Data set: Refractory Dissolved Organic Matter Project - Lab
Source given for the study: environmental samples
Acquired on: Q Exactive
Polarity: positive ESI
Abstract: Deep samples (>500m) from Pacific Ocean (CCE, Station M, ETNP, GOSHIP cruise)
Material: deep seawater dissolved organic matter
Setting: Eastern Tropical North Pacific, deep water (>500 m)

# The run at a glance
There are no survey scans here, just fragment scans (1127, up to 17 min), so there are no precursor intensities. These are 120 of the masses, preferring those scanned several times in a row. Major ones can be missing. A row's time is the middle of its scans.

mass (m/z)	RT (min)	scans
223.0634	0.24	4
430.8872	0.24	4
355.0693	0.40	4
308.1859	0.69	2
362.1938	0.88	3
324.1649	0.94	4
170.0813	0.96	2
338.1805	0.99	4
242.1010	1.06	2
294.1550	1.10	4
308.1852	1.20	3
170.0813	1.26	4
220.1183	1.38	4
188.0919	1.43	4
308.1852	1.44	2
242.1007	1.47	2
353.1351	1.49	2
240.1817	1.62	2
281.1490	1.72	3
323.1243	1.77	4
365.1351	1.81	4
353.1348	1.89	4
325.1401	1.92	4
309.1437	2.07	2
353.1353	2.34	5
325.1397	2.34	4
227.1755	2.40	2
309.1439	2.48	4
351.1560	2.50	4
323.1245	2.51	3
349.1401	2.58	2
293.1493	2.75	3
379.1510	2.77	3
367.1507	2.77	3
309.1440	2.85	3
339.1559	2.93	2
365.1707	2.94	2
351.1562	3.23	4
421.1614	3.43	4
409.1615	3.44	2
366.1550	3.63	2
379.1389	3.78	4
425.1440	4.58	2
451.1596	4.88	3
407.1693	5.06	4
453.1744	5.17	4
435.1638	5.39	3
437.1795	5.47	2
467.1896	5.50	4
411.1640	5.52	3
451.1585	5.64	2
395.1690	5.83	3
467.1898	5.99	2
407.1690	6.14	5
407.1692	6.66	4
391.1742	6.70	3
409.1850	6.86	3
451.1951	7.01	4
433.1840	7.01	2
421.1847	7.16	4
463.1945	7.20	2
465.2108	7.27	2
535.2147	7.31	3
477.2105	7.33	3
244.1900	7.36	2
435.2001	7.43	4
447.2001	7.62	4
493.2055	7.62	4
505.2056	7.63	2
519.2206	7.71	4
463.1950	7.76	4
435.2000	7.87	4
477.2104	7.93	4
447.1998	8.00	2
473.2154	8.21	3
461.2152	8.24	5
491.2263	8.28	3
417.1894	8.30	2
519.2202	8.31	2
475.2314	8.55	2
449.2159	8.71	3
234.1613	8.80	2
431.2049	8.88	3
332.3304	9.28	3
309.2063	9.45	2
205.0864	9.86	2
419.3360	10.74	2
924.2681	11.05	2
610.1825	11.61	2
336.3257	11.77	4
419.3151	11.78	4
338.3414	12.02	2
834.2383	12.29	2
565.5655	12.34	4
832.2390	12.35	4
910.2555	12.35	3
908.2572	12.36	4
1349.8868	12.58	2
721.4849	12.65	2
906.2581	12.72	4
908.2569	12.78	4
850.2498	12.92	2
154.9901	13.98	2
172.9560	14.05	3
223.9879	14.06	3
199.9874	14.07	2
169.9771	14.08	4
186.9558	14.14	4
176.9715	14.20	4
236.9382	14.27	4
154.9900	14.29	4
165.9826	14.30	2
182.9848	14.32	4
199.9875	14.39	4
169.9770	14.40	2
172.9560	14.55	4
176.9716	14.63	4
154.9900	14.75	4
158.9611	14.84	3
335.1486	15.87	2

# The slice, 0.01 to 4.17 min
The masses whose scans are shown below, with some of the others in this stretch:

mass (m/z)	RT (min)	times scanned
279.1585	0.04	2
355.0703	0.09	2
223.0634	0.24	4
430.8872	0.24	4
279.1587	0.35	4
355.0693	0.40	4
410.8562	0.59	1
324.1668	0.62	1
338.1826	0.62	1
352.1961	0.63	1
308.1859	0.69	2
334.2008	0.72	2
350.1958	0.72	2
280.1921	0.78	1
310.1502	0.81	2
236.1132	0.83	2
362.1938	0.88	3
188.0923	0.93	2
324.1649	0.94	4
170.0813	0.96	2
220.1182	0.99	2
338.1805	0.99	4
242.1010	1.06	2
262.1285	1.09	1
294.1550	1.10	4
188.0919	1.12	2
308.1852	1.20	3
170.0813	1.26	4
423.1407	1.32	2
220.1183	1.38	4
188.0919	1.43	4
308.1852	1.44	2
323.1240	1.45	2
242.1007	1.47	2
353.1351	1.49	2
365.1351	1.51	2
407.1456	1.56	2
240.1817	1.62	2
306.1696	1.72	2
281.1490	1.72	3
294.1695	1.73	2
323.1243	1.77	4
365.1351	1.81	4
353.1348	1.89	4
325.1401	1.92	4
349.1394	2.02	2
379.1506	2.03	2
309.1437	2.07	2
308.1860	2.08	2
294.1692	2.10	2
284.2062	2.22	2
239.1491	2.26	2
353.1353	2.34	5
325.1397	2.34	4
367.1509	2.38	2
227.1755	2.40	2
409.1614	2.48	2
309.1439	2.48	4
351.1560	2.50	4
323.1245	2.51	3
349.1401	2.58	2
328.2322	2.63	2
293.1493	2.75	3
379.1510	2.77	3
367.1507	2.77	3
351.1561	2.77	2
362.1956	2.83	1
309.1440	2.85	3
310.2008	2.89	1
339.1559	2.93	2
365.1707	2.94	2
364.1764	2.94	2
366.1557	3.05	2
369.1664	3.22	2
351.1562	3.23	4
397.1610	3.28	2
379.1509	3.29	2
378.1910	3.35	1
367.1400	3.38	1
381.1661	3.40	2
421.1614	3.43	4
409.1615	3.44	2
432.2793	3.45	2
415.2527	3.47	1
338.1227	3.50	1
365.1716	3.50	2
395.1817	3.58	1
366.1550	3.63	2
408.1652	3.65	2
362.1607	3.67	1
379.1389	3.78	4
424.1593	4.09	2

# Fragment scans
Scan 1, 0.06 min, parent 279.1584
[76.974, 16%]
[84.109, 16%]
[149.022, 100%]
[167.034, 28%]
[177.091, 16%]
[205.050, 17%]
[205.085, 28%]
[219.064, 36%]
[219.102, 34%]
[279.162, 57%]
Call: C16H23O4+; most likely C16H22O4 as [M+H]+. No structure assigned.

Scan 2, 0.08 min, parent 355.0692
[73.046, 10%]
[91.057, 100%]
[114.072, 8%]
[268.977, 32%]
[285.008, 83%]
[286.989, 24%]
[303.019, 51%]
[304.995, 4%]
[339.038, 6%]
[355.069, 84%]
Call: Reads as siloxane background ion. A better scan would help confirm this. Confidence 0.93.

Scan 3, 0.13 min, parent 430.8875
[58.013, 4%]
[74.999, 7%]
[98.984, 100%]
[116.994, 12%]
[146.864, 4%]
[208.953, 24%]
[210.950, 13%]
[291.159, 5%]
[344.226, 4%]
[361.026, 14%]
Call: Reads as inorganic or metal-containing ion. Confidence 0.80.

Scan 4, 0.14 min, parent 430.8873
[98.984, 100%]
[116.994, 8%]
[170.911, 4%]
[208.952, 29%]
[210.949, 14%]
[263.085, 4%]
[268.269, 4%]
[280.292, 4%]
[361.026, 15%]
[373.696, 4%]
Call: Reads as inorganic or metal-containing ion. Confidence 0.80.

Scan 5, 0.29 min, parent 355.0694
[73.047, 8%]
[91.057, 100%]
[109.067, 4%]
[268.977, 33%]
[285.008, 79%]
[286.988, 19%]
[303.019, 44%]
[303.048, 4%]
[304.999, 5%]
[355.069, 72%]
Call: Reads as siloxane background ion. A better scan would help confirm this. Confidence 0.93.

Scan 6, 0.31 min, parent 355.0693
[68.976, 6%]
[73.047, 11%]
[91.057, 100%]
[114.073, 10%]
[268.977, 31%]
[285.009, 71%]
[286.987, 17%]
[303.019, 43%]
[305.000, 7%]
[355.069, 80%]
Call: Reads as siloxane background ion. A better scan would help confirm this. Confidence 0.93.

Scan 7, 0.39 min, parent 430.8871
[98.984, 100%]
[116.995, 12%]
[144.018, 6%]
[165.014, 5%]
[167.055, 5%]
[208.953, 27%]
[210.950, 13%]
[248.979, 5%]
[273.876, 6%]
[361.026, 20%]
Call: Reads as inorganic or metal-containing ion. Confidence 0.80.

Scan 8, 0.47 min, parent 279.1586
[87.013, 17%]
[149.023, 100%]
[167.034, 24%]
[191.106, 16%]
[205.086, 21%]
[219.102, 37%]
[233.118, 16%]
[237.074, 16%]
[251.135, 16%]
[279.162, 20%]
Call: C16H23O4+; most likely C16H22O4 as [M+H]+. No structure assigned. Confidence 0.87. Likely class: Benzene and substituted derivatives.
Assigned peaks:
- 149.023 C8H5O3+
- 167.034 C8H7O4+
- 191.106 C12H15O2+ loss of C4H8O2
- 205.086 C12H13O3+ loss of C4H10O
Candidates for C16H22O4 [M+H]+, with the chance of each:
- Dibutyl phthalate, CCCCOC(=O)c1ccccc1C(=O)OCCCC, p=0.21
- Diisobutyl phthalate, CC(C)COC(=O)c1ccccc1C(=O)OCC(C)C, p=0.04
- something else, p=0.75

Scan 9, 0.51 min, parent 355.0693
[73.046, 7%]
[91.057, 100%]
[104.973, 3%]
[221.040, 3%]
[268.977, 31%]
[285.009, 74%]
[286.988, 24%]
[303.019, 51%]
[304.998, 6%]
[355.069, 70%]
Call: Reads as siloxane background ion. A better scan would help confirm this. Confidence 0.93.

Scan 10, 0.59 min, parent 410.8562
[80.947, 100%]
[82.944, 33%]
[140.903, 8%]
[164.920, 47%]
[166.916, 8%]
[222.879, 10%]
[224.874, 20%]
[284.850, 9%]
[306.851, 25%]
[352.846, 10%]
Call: Reads as inorganic or metal-containing ion. Confidence 0.65.

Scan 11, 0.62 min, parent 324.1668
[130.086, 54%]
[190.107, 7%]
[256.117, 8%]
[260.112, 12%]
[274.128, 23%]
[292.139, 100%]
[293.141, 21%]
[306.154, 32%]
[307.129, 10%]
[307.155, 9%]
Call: Fragments with one fitting formula: 130.086 C6H12NO2+.

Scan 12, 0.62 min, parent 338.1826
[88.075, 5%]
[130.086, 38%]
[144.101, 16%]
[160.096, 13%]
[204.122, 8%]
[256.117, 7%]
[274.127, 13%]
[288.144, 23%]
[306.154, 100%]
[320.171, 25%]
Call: Precursor loses H2O to 320.171. Fragments with one fitting formula: 160.096 C7H14NO3+, 144.101 C7H14NO2+, 130.086 C6H12NO2+.

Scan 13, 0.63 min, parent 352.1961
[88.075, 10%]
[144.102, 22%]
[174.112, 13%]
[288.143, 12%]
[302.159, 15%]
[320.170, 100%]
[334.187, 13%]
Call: Fragments with one fitting formula: 174.112 C8H16NO3+, 144.102 C7H14NO2+, 88.075 C4H10NO+.

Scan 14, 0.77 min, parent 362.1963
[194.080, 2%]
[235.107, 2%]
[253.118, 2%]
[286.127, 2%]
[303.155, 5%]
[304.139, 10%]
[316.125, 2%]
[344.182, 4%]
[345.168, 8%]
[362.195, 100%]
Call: Precursor loses NH3 to 345.168.

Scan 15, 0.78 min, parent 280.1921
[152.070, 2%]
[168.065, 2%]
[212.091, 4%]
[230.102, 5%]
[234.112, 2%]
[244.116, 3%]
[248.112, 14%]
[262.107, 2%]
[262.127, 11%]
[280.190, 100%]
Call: Fragments with one fitting formula: 152.070 C8H10NO2+.

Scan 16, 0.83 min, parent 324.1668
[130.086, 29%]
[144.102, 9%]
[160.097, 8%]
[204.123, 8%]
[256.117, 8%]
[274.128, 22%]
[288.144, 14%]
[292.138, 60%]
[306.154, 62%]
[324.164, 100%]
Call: Precursor loses 2 H2O to 288.144. Fragments with one fitting formula: 160.097 C7H14NO3+, 144.102 C7H14NO2+, 130.086 C6H12NO2+.

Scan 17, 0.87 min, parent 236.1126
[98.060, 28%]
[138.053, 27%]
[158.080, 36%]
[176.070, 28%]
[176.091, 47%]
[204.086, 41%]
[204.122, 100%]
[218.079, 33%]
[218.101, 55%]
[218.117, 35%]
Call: Best ion formula, uncertain: C9H18NO6+. A better scan would help confirm this. Confidence 0.85.
Assigned peaks:
- 98.060 C5H8NO+
- 138.053 C7H8NO2+
- 158.080 C7H12NO3+ loss of C2H6O3
- 176.091 C7H14NO4+ loss of C2H4O2
- 204.086 C8H14NO5+ loss of CH4O
- 218.101 C9H16NO5+ loss of H2O

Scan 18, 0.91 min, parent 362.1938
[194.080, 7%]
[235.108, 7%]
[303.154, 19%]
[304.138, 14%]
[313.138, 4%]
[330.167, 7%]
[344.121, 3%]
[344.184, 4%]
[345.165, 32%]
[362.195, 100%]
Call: Best ion formula, uncertain: C20H28NO5+. This spectrum alone may not be enough to confirm it.

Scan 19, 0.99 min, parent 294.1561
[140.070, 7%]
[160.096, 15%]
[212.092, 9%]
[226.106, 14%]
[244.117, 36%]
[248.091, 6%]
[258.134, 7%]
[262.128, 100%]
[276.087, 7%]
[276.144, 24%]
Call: Precursor loses H2O to 276.144. Fragments with one fitting formula: 160.096 C7H14NO3+.

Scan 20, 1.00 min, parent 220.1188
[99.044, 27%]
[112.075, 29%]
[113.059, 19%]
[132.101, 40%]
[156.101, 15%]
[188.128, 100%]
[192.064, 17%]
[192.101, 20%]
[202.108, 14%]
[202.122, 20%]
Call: C9H18NO5+; most likely C9H17NO5 as [M+H]+. No structure assigned.

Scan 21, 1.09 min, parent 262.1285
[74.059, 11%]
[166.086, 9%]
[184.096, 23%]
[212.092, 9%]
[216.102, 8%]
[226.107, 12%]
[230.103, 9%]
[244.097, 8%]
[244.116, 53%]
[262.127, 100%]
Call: [M+H]+ of C11H19NO6; a weak lead is Mycosporine serinol, COC1=C(NC(CO)CO)CC(O)(CO)CC1=O or something close to it. Confidence 0.69.
Assigned peaks:
- 74.059 C3H8NO+
- 166.086 C9H12NO2+
- 184.096 C9H14NO3+ loss of C2H6O3
- 226.107 C11H16NO4+ loss of 2 H2O
- 244.116 C11H18NO5+ loss of H2O
- 262.127 precursor
Candidates for C11H19NO6 [M+H]+, with the chance of each:
- Mycosporine serinol, COC1=C(NC(CO)CO)CC(O)(CO)CC1=O, p=0.16
- something else, p=0.84

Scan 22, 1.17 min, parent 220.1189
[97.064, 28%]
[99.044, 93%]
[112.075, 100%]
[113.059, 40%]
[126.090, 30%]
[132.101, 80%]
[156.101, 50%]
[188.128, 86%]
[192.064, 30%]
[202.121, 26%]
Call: Fragments with one fitting formula: 156.101 C8H14NO2+, 132.101 C6H14NO2+, 112.075 C6H10NO+, 99.044 C5H7O2+.

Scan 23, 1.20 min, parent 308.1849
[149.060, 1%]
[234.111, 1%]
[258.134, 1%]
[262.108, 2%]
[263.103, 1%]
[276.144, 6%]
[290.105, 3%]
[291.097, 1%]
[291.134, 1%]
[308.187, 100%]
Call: Reads as calcium adduct ion (CaC12H29N4ONa+). Confidence 0.60.

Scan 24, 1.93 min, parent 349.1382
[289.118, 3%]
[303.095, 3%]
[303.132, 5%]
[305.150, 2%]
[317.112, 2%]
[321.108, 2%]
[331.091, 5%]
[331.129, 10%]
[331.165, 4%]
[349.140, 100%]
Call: Precursor loses CH4O to 317.112, CH2O2 to 303.132, C2H6O to 303.095.

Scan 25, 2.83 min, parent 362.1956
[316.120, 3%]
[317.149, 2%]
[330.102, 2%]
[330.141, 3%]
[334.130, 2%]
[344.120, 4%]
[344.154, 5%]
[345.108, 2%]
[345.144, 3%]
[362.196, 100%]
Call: Best ion formula, uncertain: C20H28NO5+. This ion alone may not settle the call.

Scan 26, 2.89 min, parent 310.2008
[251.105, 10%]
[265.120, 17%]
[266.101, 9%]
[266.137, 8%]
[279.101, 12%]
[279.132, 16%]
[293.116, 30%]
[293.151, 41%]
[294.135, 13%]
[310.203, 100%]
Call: No annotation.

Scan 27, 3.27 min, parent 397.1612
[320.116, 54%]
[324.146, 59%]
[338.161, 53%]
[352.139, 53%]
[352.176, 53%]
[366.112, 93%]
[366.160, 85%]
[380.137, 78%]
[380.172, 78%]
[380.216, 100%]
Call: Best ion formula, uncertain: C21H26NaO6+. This ion alone may not settle the call.

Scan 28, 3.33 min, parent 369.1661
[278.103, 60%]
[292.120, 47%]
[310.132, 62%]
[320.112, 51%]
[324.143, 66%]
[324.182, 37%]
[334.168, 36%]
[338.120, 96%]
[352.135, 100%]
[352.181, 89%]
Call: Best ion formula, uncertain: C18H21N6O3+.

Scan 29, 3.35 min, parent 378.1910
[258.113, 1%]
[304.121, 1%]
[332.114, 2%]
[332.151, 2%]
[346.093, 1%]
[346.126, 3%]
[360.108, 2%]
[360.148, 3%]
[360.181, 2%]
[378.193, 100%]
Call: No annotation.

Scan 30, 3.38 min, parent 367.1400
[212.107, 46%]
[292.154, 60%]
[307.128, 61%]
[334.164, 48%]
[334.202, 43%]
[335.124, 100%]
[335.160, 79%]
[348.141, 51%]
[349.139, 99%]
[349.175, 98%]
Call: Best ion formula, uncertain: C18H23O8+. A better scan would help confirm this.

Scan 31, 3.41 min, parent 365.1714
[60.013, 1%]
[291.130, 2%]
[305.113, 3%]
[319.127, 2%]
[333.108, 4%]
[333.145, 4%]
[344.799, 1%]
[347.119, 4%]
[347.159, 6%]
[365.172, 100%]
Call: Best ion formula, uncertain: C21H26NaO4+.

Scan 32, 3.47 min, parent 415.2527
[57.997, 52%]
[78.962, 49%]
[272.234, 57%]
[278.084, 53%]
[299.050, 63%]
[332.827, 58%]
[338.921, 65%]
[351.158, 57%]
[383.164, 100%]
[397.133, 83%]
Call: Best ion formula, uncertain: C18H39O10+. A better scan would help confirm this.

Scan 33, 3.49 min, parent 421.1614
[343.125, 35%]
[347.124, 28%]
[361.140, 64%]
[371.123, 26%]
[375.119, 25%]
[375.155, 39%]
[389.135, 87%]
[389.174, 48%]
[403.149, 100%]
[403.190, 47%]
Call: C23H26NaO6+; most likely C23H26O6 as [M+Na]+. No structure assigned. A better scan would help confirm this. Confidence 0.74.
Assigned peaks:
- 347.124 C20H20NaO4+ loss of C3H6O2
- 361.140 C21H22NaO4+ loss of C2H4O2
- 375.119 C21H20NaO5+ loss of C2H6O
- 375.155 C22H24NaO4+ loss of CH2O2
- 389.135 C22H22NaO5+ loss of CH4O
- 403.149 C23H24NaO5+ loss of H2O

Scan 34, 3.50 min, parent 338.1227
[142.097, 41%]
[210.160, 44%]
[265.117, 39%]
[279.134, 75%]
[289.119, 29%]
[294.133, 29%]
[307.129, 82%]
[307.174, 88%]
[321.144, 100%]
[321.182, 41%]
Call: Best ion formula, uncertain: C16H20NO7+. This ion alone may not settle the call.

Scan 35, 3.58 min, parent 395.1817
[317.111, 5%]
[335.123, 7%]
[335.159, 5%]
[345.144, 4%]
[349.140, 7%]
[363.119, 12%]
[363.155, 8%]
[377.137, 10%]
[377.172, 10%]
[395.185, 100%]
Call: Precursor loses CH4O to 363.155, C2H4O2 to 335.159.

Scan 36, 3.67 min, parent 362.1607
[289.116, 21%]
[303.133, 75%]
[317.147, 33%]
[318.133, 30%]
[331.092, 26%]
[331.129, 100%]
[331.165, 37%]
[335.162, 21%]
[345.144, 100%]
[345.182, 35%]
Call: Reads as metal adduct ion. Confidence 0.63.

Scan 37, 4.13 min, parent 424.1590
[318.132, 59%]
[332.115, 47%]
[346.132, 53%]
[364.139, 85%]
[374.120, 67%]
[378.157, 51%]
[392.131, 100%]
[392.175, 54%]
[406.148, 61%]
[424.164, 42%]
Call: Best ion formula, uncertain: C20H26NO9+. This ion alone may not settle the call.

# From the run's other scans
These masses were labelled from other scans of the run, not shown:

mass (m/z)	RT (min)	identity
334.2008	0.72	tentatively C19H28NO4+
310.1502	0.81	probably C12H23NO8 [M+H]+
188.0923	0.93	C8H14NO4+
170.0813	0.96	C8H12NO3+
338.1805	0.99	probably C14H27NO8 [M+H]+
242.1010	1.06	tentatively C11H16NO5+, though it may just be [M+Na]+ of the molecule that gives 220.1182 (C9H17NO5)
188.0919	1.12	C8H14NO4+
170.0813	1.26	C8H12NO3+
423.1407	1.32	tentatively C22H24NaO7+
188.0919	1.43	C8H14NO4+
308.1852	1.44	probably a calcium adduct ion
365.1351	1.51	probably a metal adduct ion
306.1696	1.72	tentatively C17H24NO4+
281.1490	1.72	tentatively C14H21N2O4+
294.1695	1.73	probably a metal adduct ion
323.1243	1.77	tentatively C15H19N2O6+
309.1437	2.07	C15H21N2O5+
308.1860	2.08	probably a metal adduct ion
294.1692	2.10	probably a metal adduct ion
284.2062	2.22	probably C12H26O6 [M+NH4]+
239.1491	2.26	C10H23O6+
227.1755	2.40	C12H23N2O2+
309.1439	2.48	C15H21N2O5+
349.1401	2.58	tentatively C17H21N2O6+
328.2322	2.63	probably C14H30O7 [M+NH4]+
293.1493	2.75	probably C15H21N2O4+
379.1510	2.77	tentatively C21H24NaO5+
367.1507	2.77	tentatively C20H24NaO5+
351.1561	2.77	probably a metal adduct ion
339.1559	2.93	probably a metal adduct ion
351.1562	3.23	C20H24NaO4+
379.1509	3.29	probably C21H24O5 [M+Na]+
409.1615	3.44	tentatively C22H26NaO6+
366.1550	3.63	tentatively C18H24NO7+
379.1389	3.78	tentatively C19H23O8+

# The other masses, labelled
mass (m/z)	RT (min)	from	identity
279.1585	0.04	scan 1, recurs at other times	probably C16H22O4 [M+H]+ (perhaps background, or a peak's tail)
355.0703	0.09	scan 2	probably a siloxane background ion
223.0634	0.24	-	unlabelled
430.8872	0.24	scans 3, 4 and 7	probably an inorganic or metal-containing ion
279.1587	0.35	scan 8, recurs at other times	probably C16H22O4 [M+H]+ (perhaps background, or a peak's tail)
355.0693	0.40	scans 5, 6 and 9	probably a siloxane background ion
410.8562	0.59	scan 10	probably an inorganic or metal-containing ion
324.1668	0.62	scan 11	unlabelled
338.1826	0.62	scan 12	unlabelled
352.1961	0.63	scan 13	unlabelled
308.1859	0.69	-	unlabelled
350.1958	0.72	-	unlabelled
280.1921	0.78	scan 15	unlabelled
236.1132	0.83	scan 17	tentatively C9H18NO6+
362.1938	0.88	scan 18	tentatively C20H28NO5+
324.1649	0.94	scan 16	unlabelled
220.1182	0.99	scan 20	probably C9H17NO5 [M+H]+
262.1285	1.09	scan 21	tentatively Mycosporine serinol or an isomer, C11H19NO6 [M+H]+
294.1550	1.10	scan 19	unlabelled
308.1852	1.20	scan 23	probably a calcium adduct ion
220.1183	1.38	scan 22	unlabelled
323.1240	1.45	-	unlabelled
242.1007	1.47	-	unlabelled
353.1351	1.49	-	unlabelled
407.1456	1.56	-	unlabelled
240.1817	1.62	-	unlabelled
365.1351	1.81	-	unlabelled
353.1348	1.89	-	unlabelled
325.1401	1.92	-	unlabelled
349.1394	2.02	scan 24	unlabelled
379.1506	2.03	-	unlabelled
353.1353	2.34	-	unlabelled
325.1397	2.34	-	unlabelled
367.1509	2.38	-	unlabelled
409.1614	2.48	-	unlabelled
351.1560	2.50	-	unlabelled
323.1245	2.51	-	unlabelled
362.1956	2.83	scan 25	tentatively C20H28NO5+
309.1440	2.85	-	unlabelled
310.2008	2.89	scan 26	unlabelled
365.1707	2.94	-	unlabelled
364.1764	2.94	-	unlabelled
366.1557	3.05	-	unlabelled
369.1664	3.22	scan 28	tentatively C18H21N6O3+
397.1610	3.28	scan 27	tentatively C21H26NaO6+
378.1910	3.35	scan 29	unlabelled
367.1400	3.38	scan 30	tentatively C18H23O8+
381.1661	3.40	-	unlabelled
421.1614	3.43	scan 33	probably C23H26O6 [M+Na]+
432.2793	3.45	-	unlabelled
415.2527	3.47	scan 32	tentatively C18H39O10+
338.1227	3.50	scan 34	tentatively C16H20NO7+
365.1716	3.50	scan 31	tentatively C21H26NaO4+
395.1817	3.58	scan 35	unlabelled
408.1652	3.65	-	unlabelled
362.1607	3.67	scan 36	probably a metal adduct ion
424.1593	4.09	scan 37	tentatively C20H26NO9+